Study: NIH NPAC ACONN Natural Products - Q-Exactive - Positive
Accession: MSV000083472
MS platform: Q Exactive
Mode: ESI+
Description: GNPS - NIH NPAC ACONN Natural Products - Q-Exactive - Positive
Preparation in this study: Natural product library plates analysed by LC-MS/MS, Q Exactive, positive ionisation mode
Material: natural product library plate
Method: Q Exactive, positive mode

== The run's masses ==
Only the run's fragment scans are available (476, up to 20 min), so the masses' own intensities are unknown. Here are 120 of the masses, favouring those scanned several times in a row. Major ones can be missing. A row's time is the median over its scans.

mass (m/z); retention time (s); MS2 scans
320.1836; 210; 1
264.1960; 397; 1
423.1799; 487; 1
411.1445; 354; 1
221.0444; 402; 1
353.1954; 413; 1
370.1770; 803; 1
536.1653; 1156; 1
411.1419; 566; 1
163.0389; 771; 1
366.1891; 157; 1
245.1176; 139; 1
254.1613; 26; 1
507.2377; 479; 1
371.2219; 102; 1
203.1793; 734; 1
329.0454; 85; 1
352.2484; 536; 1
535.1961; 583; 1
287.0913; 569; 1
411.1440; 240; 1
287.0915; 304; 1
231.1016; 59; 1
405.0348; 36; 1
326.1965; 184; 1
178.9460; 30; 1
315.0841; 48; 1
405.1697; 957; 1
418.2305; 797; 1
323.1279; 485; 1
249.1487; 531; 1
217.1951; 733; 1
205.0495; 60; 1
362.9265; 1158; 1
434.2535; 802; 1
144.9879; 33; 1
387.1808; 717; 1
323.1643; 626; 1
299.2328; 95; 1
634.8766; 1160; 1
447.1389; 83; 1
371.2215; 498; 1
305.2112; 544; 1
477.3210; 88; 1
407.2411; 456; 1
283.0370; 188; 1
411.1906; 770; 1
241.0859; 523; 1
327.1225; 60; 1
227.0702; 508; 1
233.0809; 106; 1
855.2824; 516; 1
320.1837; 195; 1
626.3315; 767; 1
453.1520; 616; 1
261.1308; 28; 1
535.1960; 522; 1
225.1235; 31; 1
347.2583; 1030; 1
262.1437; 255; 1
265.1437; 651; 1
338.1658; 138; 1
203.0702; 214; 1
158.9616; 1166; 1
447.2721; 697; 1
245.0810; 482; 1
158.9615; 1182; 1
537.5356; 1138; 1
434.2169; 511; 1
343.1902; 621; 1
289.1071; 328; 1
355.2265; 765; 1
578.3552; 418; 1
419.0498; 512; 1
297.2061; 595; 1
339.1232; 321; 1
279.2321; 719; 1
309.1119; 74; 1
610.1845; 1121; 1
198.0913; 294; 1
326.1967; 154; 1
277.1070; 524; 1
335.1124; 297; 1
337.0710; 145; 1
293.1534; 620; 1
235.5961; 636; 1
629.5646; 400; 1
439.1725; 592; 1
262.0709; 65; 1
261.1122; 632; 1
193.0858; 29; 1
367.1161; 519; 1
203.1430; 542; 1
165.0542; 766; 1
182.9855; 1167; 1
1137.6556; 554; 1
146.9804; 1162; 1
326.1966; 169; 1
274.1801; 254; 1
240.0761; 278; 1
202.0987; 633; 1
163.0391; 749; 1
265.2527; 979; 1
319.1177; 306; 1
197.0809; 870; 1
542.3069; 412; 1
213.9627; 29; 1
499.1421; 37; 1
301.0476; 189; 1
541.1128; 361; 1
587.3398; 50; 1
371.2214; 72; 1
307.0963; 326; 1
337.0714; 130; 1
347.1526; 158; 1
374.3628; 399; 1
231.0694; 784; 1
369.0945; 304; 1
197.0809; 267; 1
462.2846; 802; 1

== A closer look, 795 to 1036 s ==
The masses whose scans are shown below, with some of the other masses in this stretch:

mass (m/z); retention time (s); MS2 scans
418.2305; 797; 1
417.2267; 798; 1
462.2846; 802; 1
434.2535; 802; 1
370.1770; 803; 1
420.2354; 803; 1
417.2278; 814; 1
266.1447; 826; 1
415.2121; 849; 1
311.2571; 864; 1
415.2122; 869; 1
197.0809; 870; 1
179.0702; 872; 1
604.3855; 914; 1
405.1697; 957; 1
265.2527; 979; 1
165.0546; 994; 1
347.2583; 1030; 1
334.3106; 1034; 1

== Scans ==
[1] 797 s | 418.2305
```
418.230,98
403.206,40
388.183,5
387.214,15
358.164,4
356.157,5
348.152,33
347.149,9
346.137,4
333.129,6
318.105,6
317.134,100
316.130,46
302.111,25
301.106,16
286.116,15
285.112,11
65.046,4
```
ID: The ion is C24H33O6+. What was isolated is the M+1 isotope of that ion.

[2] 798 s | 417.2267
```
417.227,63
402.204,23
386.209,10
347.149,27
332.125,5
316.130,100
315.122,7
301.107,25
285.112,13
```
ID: [M+H]+, C24H32O6, COc1cc2c(c(OC)c1OC)-c1c(cc(OC)c(OC)c1OC)CC(C)C(C)C2, schisandrin A [level 2]. Compound class: Phenylpropanoids and polyketides > Tannins.
Peak assignments: m/z 417.227 C24H33O6+ (precursor); m/z 402.204 C23H30O6+•; m/z 386.209 C23H30O5+•; m/z 347.149 C19H23O6+ (C5H10 lost); m/z 316.130 C18H20O5+•; m/z 315.122 C18H19O5+; m/z 301.107 C17H17O5+; m/z 285.112 C17H17O4+

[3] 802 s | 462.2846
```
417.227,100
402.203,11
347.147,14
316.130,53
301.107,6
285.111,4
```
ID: C26H40NO6+; most likely C26H36O6 as [M+NH4]+. No structure assigned. Estimated probability 0.75.
Peak assignments: m/z 417.227 C24H33O6+ (C2H7N lost); m/z 402.203 C23H30O6+•; m/z 316.130 C18H20O5+•

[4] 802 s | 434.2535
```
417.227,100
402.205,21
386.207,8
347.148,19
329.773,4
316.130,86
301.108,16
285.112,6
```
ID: Appears at about the same time as scan 2, and together they fit one molecule, C24H32O6, as [M+H]+ there and [M+NH4]+ here. [M+NH4]+ of schisandrin A (C24H32O6); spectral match. COc1cc2c(c(OC)c1OC)-c1c(cc(OC)c(OC)c1OC)CC(C)C(C)C2. Belongs to Phenylpropanoids and polyketides / Tannins.
Peak assignments: m/z 417.227 C24H33O6+ (NH3 lost); m/z 347.148 C19H23O6+ (C5H13N lost); m/z 316.130 C18H20O5+•

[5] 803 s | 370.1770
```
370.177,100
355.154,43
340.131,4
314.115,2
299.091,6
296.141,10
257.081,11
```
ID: Ranked ion formulas (unconfirmed): C18H29NO5P+ 0.10. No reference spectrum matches.

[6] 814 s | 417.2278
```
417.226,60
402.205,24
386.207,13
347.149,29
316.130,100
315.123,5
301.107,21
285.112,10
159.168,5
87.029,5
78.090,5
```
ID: Putatively schisandrin A (C24H32O6, [M+H]+): COc1cc2c(c(OC)c1OC)-c1c(cc(OC)c(OC)c1OC)CC(C)C(C)C2. Class: Tannins.
Peak assignments: m/z 417.226 C24H33O6+ (precursor); m/z 402.205 C23H30O6+•; m/z 386.207 C23H30O5+•; m/z 347.149 C19H23O6+ (C5H10 lost); m/z 316.130 C18H20O5+•; m/z 315.123 C18H19O5+; m/z 301.107 C17H17O5+; m/z 285.112 C17H17O4+

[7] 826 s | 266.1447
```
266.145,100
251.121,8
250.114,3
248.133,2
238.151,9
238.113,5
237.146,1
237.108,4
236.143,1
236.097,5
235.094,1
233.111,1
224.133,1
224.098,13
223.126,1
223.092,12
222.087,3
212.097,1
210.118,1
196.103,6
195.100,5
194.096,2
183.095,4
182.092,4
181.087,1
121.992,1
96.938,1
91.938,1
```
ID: Precursor loses H2O to 248.133, CO to 238.151, C2H4 to 238.113, C3H6 to 224.098. No formula scored well. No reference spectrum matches.

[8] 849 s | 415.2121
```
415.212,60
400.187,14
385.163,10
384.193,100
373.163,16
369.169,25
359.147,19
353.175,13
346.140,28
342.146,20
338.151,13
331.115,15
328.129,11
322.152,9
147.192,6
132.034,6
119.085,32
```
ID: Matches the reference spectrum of Schizandrin. Formula C24H32O7, ion [M+H-H2O]+, structure COc1cc2c(c(OC)c1OC)-c1c(cc(OC)c(OC)c1OC)CC(C)(O)C(C)C2. Class: Phenylpropanoids and polyketides > Tannins.
Peak assignments: m/z 415.212 C24H31O6+ (precursor); m/z 400.187 C23H28O6+•; m/z 385.163 C22H25O6+ (C2H6 lost); m/z 384.193 C23H28O5+•; m/z 369.169 C22H25O5+ (C2H6O lost); m/z 353.175 C22H25O4+ (C2H6O2 lost); m/z 346.140 C19H22O6+•; m/z 342.146 C20H22O5+•; m/z 338.151 C21H22O4+•; m/z 119.085 C9H11+

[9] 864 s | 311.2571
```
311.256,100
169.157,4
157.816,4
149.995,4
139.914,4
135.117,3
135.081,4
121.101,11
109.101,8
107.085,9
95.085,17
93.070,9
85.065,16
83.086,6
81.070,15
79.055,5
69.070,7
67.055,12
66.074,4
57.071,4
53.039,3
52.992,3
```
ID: The ion is C19H35O3+. Estimated probability 1.00. Likely class: Fatty Acyls.
Peak assignments: m/z 311.256 C19H35O3+ (precursor); m/z 135.117 C10H15+; m/z 135.081 C9H11O+; m/z 121.101 C9H13+; m/z 109.101 C8H13+; m/z 107.085 C8H11+; m/z 95.085 C7H11+; m/z 93.070 C7H9+; m/z 85.065 C5H9O+; m/z 83.086 C6H11+; m/z 81.070 C6H9+; m/z 79.055 C6H7+; m/z 69.070 C5H9+; m/z 67.055 C5H7+; m/z 57.071 C4H9+; m/z 53.039 C4H5+

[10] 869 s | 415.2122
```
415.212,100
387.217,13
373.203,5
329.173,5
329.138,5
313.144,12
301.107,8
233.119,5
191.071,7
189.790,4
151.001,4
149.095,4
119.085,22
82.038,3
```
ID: Tentatively Myrtucommulone B, CC(C)C(=O)c1c(O)cc(O)c2c1OC1=C(C(=O)C(C)(C)C(=O)C1(C)C)C2C(C)C or a related isomer (C24H30O6, [M+H]+). Estimated probability 0.60. Likely class: Benzopyrans. A better scan would help confirm this.
Structure candidates for C24H30O6 [M+H]+, most likely first: 0.17 Myrtucommulone B, CC(C)C(=O)c1c(O)cc(O)c2c1OC1=C(C(=O)C(C)(C)C(=O)C1(C)C)C2C(C)C; 0.06 CCC(=O)c1c(O)cc(O)c2c1OC1=C(C(=O)C(C)(C)C(=O)C1(C)C)C2CC(C)C; 0.06 CCC(=O)c1c(O)cc2c(c1O)C(CC(C)C)C1=C(O2)C(C)(C)C(=O)C(C)(C)C1=O; 0.05 CC(C)C(=O)c1c(O)cc2c(c1O)C(C(C)C)C1=C(O2)C(C)(C)C(=O)C(C)(C)C1=O; 0.03 CCC1C2=C(Oc3c(C(=O)CC(C)C)c(O)cc(O)c31)C(C)(C)C(=O)C(C)(C)C2=O; 0.63 other
Peak assignments: m/z 415.212 C24H31O6+ (precursor); m/z 387.217 C23H31O5+ (CO lost); m/z 329.138 C19H21O5+ (C5H10O lost); m/z 313.144 C19H21O4+; m/z 301.107 C17H17O5+; m/z 191.071 C11H11O3+; m/z 149.095 C10H13O+; m/z 119.085 C9H11+

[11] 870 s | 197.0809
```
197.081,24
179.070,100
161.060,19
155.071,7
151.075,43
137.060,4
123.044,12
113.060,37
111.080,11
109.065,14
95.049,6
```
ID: The ion is C10H13O4+. Estimated probability 1.00.
Peak assignments: m/z 197.081 C10H13O4+ (precursor); m/z 179.070 C10H11O3+ (H2O lost); m/z 161.060 C10H9O2+ (2 H2O lost); m/z 155.071 C8H11O3+ (C2H2O lost); m/z 151.075 C9H11O2+ (CH2O2 lost); m/z 137.060 C8H9O2+ (C2H4O2 lost); m/z 123.044 C7H7O2+ (C3H6O2 lost); m/z 113.060 C6H9O2+ (C4H4O2 lost); m/z 111.080 C7H11O+ (C3H2O3 lost); m/z 109.065 C7H9O+ (C3H4O3 lost); m/z 95.049 C6H7O+

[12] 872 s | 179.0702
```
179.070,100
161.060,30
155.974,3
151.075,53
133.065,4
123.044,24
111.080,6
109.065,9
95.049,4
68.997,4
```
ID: The ion is C10H11O3+. Estimated probability 1.00.
Peak assignments: m/z 179.070 C10H11O3+ (precursor); m/z 161.060 C10H9O2+ (H2O lost); m/z 151.075 C9H11O2+ (CO lost); m/z 133.065 C9H9O+ (CH2O2 lost); m/z 123.044 C7H7O2+ (C3H4O lost); m/z 109.065 C7H9O+ (C3H2O2 lost); m/z 95.049 C6H7O+ (C4H4O2 lost); m/z 68.997 C3HO2+

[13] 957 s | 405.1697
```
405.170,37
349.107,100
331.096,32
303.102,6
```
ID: osajin, CC(C)=CCc1c2c(c3occ(-c4ccc(O)cc4)c(=O)c3c1O)C=CC(C)(C)O2 or a close isomer (C25H24O5, [M+H]+). Estimated probability 0.91. Likely class: Isoflavonoids.
Structure candidates for C25H24O5 [M+H]+, most likely first: 0.46 osajin, CC(C)=CCc1c2c(c3occ(-c4ccc(O)cc4)c(=O)c3c1O)C=CC(C)(C)O2; 0.03 Warangalone, CC(C)=CCc1c2c(c(O)c3c(=O)c(-c4ccc(O)cc4)coc13)C=CC(C)(C)O2; 0.51 other
Peak assignments: m/z 405.170 C25H25O5+ (precursor); m/z 349.107 C21H17O5+ (C4H8 lost); m/z 331.096 C21H15O4+ (C4H10O lost); m/z 303.102 C20H15O3+

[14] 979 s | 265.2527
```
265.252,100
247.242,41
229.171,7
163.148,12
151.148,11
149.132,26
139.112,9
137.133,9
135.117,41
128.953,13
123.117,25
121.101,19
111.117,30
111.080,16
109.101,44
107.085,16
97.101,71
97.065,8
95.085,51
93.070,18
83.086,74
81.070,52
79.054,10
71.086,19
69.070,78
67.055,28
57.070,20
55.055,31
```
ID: The ion is C18H33O+. Estimated probability 1.00. Likely class: Fatty Acyls.
Peak assignments: m/z 265.252 C18H33O+ (precursor); m/z 247.242 C18H31+ (H2O lost); m/z 163.148 C12H19+; m/z 151.148 C11H19+; m/z 149.132 C11H17+; m/z 139.112 C9H15O+; m/z 135.117 C10H15+; m/z 123.117 C9H15+; m/z 121.101 C9H13+; m/z 111.117 C8H15+; m/z 111.080 C7H11O+; m/z 109.101 C8H13+; m/z 107.085 C8H11+; m/z 97.101 C7H13+; m/z 97.065 C6H9O+; m/z 95.085 C7H11+; m/z 93.070 C7H9+; m/z 83.086 C6H11+; m/z 81.070 C6H9+; m/z 79.054 C6H7+; m/z 71.086 C5H11+; m/z 69.070 C5H9+; m/z 67.055 C5H7+; m/z 57.070 C4H9+; m/z 55.055 C4H7+

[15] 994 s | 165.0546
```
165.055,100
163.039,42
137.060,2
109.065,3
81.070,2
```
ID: The ion is C9H9O3+.

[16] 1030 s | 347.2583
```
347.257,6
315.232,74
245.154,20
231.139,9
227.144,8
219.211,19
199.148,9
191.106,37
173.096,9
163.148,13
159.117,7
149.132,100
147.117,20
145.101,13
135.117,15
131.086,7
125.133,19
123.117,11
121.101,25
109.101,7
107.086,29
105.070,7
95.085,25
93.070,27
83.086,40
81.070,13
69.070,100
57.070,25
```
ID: The ion is C22H35O3+. Estimated probability 1.00.
Peak assignments: m/z 347.257 C22H35O3+ (precursor); m/z 315.232 C21H31O2+ (CH4O lost); m/z 245.154 C16H21O2+; m/z 231.139 C15H19O2+; m/z 219.211 C16H27+; m/z 199.148 C15H19+; m/z 191.106 C12H15O2+; m/z 173.096 C12H13O+; m/z 163.148 C12H19+; m/z 159.117 C12H15+; m/z 149.132 C11H17+; m/z 147.117 C11H15+; m/z 145.101 C11H13+; m/z 135.117 C10H15+; m/z 131.086 C10H11+; m/z 125.133 C9H17+; m/z 123.117 C9H15+; m/z 121.101 C9H13+; m/z 109.101 C8H13+; m/z 107.086 C8H11+; m/z 105.070 C8H9+; m/z 95.085 C7H11+; m/z 93.070 C7H9+; m/z 83.086 C6H11+; m/z 81.070 C6H9+; m/z 69.070 C5H9+; m/z 57.070 C4H9+

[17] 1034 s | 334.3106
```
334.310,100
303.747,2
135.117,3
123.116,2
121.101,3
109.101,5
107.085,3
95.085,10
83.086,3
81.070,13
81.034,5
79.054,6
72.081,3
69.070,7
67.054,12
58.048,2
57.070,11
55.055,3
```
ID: The ion is C22H40NO+. Estimated probability 1.00. Likely class: Fatty Acyls.
Peak assignments: m/z 334.310 C22H40NO+ (precursor); m/z 135.117 C10H15+; m/z 123.116 C9H15+; m/z 121.101 C9H13+; m/z 109.101 C8H13+; m/z 107.085 C8H11+; m/z 95.085 C7H11+; m/z 83.086 C6H11+; m/z 81.070 C6H9+; m/z 81.034 C5H5O+; m/z 79.054 C6H7+; m/z 72.081 C4H10N+; m/z 69.070 C5H9+; m/z 67.054 C5H7+; m/z 57.070 C4H9+; m/z 55.055 C4H7+

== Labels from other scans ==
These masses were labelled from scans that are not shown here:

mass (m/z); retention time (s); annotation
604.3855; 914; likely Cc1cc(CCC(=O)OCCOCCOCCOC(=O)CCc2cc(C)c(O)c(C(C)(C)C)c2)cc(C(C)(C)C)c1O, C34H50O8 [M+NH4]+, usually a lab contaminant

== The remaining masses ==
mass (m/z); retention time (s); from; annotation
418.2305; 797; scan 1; perhaps an isotope peak of C24H33O6+
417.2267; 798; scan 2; putatively schisandrin A, C24H32O6 [M+H]+
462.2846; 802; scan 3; probably C26H36O6 [M+NH4]+
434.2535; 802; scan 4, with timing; probably [M+NH4]+ of the molecule that gives 417.2267 (putatively schisandrin A)
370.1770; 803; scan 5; unknown
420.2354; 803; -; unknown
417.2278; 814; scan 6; putatively schisandrin A, C24H32O6 [M+H]+
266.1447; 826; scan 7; unknown
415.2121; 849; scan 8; putatively Schizandrin, C24H32O7 [M+H-H2O]+
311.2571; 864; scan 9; C19H35O3+
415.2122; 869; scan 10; tentatively Myrtucommulone B or an isomer, C24H30O6 [M+H]+
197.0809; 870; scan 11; C10H13O4+
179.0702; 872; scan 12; C10H11O3+
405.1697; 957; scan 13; osajin or an isomer, C25H24O5 [M+H]+
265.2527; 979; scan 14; C18H33O+
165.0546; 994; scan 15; probably C9H9O3+
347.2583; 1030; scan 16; C22H35O3+
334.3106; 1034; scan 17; C22H40NO+

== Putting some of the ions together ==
- At 798 s, 2 masses probably come from one molecule, putatively schisandrin A (C24H32O6): 417.2267 [M+H]+ and 434.2535 [M+NH4]+.